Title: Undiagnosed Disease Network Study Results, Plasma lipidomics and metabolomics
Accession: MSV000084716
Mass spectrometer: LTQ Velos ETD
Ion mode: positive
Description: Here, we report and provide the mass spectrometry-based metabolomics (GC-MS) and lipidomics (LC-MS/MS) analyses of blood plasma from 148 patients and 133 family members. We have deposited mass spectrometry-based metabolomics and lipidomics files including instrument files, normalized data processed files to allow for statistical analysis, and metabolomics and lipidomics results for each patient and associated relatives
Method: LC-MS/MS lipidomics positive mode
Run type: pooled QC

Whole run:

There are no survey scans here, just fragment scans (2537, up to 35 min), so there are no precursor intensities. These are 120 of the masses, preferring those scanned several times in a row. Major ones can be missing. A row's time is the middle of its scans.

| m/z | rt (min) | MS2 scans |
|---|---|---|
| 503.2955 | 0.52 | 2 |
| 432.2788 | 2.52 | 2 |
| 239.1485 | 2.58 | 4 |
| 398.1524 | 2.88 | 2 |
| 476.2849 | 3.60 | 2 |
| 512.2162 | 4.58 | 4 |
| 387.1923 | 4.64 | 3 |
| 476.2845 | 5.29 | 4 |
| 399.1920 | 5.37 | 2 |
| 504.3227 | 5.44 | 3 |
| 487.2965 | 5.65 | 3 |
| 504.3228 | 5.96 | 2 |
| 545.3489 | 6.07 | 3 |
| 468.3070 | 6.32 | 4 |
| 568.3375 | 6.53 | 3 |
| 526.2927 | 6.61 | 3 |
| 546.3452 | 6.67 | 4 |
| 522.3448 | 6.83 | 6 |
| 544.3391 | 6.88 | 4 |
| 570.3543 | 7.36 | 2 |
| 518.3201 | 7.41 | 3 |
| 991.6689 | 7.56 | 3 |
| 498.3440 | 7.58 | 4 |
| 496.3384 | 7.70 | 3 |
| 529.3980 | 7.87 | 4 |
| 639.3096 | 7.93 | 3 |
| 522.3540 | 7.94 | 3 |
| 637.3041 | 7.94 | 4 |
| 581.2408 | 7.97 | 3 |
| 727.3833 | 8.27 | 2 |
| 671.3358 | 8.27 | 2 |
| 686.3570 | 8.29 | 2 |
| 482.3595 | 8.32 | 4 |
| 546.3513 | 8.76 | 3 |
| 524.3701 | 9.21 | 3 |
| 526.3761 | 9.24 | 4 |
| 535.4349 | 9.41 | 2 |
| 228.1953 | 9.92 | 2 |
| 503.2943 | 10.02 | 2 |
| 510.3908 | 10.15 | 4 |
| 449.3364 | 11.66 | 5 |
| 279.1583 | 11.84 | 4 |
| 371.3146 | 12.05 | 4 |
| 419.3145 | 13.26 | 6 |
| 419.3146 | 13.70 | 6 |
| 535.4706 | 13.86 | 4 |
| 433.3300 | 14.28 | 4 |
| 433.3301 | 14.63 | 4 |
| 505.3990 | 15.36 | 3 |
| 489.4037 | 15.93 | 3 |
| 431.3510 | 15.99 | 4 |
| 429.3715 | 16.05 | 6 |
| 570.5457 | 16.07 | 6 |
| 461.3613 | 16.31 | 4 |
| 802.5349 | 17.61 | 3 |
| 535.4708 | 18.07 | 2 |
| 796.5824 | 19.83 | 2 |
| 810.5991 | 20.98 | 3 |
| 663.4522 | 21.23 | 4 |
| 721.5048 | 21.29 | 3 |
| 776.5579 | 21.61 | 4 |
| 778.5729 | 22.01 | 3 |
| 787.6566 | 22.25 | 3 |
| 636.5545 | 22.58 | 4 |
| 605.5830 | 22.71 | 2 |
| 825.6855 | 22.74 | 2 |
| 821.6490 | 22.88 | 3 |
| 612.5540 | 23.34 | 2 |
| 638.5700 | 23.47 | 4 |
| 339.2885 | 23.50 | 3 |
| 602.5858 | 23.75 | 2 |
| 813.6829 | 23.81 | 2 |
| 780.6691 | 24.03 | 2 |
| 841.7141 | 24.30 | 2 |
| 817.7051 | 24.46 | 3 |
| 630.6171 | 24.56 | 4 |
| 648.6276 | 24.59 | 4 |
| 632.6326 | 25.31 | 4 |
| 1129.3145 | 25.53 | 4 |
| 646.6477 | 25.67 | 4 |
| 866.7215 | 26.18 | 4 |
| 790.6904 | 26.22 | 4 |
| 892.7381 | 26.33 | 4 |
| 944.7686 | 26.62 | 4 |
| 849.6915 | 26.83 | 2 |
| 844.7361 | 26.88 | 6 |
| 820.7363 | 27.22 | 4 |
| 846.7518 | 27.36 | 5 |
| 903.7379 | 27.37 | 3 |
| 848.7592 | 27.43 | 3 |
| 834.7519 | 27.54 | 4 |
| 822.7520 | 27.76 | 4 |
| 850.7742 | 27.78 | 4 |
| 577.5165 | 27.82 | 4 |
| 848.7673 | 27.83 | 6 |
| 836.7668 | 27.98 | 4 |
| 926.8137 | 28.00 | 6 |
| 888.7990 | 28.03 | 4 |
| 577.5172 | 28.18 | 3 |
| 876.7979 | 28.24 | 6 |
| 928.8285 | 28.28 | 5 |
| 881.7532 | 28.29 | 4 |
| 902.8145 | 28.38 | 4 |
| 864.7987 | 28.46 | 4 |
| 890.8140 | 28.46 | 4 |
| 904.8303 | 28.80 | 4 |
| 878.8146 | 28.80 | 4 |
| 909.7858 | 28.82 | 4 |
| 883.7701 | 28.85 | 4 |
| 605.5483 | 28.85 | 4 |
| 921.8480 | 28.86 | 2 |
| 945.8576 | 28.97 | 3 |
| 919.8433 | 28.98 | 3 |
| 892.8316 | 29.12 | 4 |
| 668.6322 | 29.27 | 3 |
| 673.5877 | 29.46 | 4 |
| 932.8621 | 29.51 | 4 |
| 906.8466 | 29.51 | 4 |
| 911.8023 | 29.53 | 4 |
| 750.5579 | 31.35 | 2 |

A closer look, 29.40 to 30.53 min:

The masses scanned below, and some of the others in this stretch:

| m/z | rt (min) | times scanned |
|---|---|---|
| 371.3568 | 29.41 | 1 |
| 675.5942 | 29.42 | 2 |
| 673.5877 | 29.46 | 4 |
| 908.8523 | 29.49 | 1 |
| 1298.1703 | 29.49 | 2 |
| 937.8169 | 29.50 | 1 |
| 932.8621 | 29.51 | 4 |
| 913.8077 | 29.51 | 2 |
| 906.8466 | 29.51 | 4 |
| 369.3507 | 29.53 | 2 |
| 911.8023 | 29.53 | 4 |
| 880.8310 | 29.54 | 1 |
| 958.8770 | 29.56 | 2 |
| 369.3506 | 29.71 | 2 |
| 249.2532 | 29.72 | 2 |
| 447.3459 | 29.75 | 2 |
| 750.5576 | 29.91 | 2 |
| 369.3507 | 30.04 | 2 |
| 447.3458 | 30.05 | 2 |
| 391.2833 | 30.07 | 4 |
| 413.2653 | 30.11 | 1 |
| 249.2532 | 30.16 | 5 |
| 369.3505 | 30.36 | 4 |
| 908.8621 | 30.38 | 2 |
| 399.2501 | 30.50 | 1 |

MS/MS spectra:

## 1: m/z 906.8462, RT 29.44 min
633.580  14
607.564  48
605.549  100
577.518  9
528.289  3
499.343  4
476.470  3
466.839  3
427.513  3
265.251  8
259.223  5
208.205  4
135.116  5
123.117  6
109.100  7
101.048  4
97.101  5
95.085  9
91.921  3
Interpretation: triacylglycerol; TG 54:1; C57H108O6; [M+NH4]+.
Fragment ions:
- 95.085 C7H11+
- 97.101 C7H13+
- 109.100 C8H13+
- 123.117 C9H15+
- 135.116 C10H15+
- 265.251 C18H33O+
- 577.518 C37H69O4+
- 605.549 C39H73O4+
- 607.564 C39H75O4+
- 633.580 C41H77O4+

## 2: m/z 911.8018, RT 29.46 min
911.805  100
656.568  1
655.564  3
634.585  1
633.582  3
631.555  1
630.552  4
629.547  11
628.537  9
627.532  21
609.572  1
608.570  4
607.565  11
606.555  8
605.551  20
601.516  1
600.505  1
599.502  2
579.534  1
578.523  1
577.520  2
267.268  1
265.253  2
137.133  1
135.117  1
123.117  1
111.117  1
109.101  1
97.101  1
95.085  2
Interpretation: Appears at about the same time as scan 1, and the two masses fit one molecule, C57H108O6, as [M+NH4]+ there and [M+Na]+ here. That would make the ion C57H108NaO6+.
Fragment ions:
- 95.085 C7H11+
- 97.101 C7H13+
- 109.101 C8H13+
- 123.117 C9H15+
- 265.253 C18H33O+
- 267.268 C18H35O+
- 577.520 C37H69O4+
- 599.502 C37H68NaO4+
- 605.551 C39H73O4+
- 627.532 C39H72NaO4+
- 633.582 C41H77O4+
- 655.564 C41H76NaO4+
- 911.805 precursor

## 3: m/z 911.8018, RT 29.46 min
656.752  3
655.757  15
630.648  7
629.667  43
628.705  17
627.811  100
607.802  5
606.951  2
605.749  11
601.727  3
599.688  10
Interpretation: Comes out with scan 1, and the two masses fit one molecule, C57H108O6, as [M+NH4]+ there and [M+Na]+ here. So this ion is probably C57H108NaO6+.

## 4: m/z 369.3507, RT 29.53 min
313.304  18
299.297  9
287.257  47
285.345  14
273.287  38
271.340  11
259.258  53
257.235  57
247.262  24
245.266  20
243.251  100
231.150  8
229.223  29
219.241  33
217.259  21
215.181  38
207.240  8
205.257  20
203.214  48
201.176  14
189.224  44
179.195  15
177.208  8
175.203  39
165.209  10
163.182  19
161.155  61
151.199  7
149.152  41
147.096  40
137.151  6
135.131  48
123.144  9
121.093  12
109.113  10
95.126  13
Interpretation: Best ion formula, uncertain: C27H45+. A better scan would help confirm this. Much of the strong signal is not assigned to this ion.

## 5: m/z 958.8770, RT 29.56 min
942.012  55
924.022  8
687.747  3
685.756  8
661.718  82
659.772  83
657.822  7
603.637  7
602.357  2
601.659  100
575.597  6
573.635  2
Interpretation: Best ion formula, uncertain: C61H116NO6+.

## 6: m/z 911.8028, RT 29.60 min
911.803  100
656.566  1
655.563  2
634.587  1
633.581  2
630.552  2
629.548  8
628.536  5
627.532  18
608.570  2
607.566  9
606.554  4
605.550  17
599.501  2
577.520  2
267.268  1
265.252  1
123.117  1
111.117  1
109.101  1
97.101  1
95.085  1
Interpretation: Comes out with scan 1, and together they fit one molecule, C57H108O6, as [M+NH4]+ there and [M+Na]+ here. That would make the ion C57H108NaO6+.
Fragment ions:
- 95.085 C7H11+
- 97.101 C7H13+
- 109.101 C8H13+
- 123.117 C9H15+
- 265.252 C18H33O+
- 267.268 C18H35O+
- 577.520 C37H69O4+
- 599.501 C37H68NaO4+
- 605.550 C39H73O4+
- 607.566 C39H75O4+
- 627.532 C39H72NaO4+
- 655.563 C41H76NaO4+
- 911.803 precursor

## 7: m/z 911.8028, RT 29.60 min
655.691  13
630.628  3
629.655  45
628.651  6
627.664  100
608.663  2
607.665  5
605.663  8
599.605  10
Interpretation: Appears at about the same time as scan 1, and together they fit one molecule, C57H108O6, as [M+NH4]+ there and [M+Na]+ here. That would make the ion C57H108NaO6+.

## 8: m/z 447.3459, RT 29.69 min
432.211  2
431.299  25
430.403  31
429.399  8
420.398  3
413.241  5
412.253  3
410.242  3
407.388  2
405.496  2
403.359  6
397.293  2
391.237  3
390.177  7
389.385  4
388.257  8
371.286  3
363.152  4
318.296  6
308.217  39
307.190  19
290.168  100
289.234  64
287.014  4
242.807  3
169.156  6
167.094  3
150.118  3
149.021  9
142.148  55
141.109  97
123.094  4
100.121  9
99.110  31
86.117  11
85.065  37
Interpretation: Best ion formula, uncertain: C28H47O4+. Much of the strong signal is not assigned to this ion.

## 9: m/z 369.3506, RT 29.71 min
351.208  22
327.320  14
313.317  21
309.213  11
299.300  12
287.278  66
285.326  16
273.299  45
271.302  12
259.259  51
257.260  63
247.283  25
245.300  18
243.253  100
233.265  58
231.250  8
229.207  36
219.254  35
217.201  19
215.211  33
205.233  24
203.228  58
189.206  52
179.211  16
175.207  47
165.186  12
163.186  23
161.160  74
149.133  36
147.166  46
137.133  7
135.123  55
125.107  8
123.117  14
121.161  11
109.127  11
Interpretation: Best ion formula, uncertain: C27H45+. A better scan would help confirm this. Much of the strong signal is not assigned to this ion.

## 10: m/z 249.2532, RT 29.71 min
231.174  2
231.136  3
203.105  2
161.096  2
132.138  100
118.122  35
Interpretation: Small ions: 132.138 C7H18NO+, 118.122 C6H16NO+. No confident formula. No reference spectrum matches.

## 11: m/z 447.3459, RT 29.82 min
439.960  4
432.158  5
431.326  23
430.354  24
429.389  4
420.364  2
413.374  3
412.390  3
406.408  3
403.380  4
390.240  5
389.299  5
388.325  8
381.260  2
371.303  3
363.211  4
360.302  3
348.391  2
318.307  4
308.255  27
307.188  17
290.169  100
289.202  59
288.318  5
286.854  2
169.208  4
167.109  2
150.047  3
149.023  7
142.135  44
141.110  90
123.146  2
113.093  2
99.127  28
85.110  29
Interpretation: Best ion formula, uncertain: C28H47O4+. Much of the strong signal is not assigned to this ion.

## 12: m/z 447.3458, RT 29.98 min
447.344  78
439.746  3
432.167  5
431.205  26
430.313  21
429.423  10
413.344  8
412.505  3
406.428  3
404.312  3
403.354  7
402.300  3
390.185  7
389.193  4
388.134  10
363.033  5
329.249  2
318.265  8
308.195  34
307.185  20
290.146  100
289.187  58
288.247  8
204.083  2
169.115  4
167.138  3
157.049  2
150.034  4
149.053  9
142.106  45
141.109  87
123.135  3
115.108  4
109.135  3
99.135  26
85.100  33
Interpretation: Best ion formula, uncertain: C28H47O4+. A better scan would help confirm this. Much of the strong signal is not assigned to this ion.

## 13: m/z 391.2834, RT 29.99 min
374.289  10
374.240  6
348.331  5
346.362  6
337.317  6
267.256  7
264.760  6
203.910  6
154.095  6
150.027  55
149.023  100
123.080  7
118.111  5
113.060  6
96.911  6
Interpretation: Likely formula C24H38O4 ([M+H]+, ion C24H39O4+). (p = 0.71).
Possible structures for C24H38O4 [M+H]+ (probability):
- Dioctyl Phthalate, CCCCCCCCOC(=O)c1ccccc1C(=O)OCCCCCCCC (6%)
- Diisooctyl phthalate, CC(C)CCCCCOC(=O)c1ccccc1C(=O)OCCCCCC(C)C (5%)
- Di-n-2-propylpentylphthalate, CCCC(CCC)COC(=O)c1ccccc1C(=O)OCC(CCC)CCC (4%)
- something else (85%)
Fragment ions:
- 113.060 C6H9O2+
- 123.080 C8H11O+
- 149.023 C8H5O3+

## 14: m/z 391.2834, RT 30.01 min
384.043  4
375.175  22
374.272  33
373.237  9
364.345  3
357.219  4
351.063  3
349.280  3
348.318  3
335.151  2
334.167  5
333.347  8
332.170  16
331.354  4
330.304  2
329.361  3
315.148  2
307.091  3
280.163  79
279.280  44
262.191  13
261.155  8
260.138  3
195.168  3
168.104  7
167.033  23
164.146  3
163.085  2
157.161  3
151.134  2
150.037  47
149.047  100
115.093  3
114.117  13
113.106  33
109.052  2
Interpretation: Best ion formula, uncertain: C24H39O4+. A better scan would help confirm this. Much of the strong signal is not assigned to this ion.

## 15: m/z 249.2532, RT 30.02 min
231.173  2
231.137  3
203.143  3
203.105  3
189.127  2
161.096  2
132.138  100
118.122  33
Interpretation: Small ions: 132.138 C7H18NO+, 118.122 C6H16NO+. No confident formula. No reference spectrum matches.

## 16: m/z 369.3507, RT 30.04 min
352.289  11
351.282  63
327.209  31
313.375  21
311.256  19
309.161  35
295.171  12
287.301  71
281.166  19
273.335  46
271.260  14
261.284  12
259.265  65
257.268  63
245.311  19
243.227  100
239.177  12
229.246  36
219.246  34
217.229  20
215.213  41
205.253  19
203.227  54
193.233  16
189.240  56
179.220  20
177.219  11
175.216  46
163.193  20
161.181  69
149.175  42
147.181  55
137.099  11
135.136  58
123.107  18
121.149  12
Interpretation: Ion formula C27H45+; adduct and structure open. A better scan would help confirm this. Much of the strong signal is not assigned to this ion.

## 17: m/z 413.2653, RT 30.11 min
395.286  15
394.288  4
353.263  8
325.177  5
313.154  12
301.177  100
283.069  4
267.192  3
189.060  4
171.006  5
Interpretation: Best ion formula, uncertain: C24H38NaO4+. (p = 0.70). Likely class: Phenol esters. A better scan would help confirm this.
Fragment ions:
- 301.177 C17H26NaO3+
- 325.177 C19H26NaO3+ (C5H12O lost)

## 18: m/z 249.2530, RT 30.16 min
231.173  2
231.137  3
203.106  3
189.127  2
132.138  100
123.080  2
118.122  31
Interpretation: Small ions: 132.138 C7H18NO+, 118.122 C6H16NO+. No confident formula. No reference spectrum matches.

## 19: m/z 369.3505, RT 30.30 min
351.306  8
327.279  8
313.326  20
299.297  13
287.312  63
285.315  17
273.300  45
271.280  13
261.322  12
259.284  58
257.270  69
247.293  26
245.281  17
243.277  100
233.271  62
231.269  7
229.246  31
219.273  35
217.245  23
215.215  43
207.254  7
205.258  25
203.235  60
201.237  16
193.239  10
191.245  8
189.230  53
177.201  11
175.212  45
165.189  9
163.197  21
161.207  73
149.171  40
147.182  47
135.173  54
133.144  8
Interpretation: Ion formula C27H45+; adduct and structure open. A better scan would help confirm this. Much of the strong signal is not assigned to this ion.

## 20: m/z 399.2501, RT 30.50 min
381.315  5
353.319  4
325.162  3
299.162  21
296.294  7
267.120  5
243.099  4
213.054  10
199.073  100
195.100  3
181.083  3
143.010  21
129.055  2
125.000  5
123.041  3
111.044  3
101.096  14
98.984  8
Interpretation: Tentative: Tri(butoxyethyl)phosphate (C18H39O7P, [M+H]+), CCCCOCCOP(=O)(OCCOCCCC)OCCOCCCC, or a close isomer.
Fragment ions:
- 98.984 H4O4P+
- 101.096 C6H13O+
- 125.000 C2H6O4P+
- 143.010 C2H8O5P+
- 199.073 C6H16O5P+
- 243.099 C8H20O6P+
- 299.162 C12H28O6P+

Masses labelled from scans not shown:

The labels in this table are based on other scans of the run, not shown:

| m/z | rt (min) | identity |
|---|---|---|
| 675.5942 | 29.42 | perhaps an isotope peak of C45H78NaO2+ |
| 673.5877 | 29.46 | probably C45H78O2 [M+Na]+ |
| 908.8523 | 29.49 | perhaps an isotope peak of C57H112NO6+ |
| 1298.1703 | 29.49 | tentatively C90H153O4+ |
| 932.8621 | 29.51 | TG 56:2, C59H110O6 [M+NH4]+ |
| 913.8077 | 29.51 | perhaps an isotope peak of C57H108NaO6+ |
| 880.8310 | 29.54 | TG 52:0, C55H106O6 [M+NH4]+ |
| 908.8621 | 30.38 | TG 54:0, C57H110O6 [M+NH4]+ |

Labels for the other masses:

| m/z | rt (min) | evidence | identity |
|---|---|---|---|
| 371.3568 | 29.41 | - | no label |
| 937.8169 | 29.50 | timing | probably [M+Na]+ of the molecule that gives 932.8621 (TG 56:2) |
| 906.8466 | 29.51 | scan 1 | TG 54:1, C57H108O6 [M+NH4]+ |
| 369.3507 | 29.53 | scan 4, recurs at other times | tentatively C27H45+ (the spectrum may be mixed) (perhaps background, or a peak's tail) |
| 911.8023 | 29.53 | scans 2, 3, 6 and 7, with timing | probably [M+Na]+ of the molecule that gives 906.8466 (TG 54:1) |
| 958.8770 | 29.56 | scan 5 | tentatively C61H116NO6+ |
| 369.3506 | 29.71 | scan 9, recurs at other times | tentatively C27H45+ (the spectrum may be mixed) (perhaps background, or a peak's tail) |
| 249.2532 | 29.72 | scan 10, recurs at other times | no label (perhaps background, or a peak's tail) |
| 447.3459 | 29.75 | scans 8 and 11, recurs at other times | tentatively C28H47O4+ (the spectrum may be mixed) (perhaps background, or a peak's tail) |
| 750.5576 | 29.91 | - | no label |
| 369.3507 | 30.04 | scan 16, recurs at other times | probably C27H45+ (the spectrum may be mixed) (perhaps background, or a peak's tail) |
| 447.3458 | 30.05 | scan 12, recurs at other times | tentatively C28H47O4+ (the spectrum may be mixed) (perhaps background, or a peak's tail) |
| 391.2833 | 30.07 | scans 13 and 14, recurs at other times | probably C24H38O4 [M+H]+ (perhaps background, or a peak's tail) |
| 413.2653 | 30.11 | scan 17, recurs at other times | tentatively C24H38NaO4+ (perhaps background, or a peak's tail) |
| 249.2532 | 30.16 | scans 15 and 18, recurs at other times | no label (perhaps background, or a peak's tail) |
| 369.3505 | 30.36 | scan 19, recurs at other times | probably C27H45+ (the spectrum may be mixed) (perhaps background, or a peak's tail) |
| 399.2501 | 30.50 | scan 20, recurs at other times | tentatively Tri(butoxyethyl)phosphate or an isomer, C18H39O7P [M+H]+, usually a lab contaminant (perhaps background, or a peak's tail) |

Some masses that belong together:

- At 29.51 min, 2 masses probably come from one molecule, TG 56:2 (C59H110O6): 932.8621 [M+NH4]+ and 937.8169 [M+Na]+.
- At 29.51 min, 2 masses probably come from one molecule, TG 54:1 (C57H108O6): 906.8466 [M+NH4]+ and 911.8023 [M+Na]+.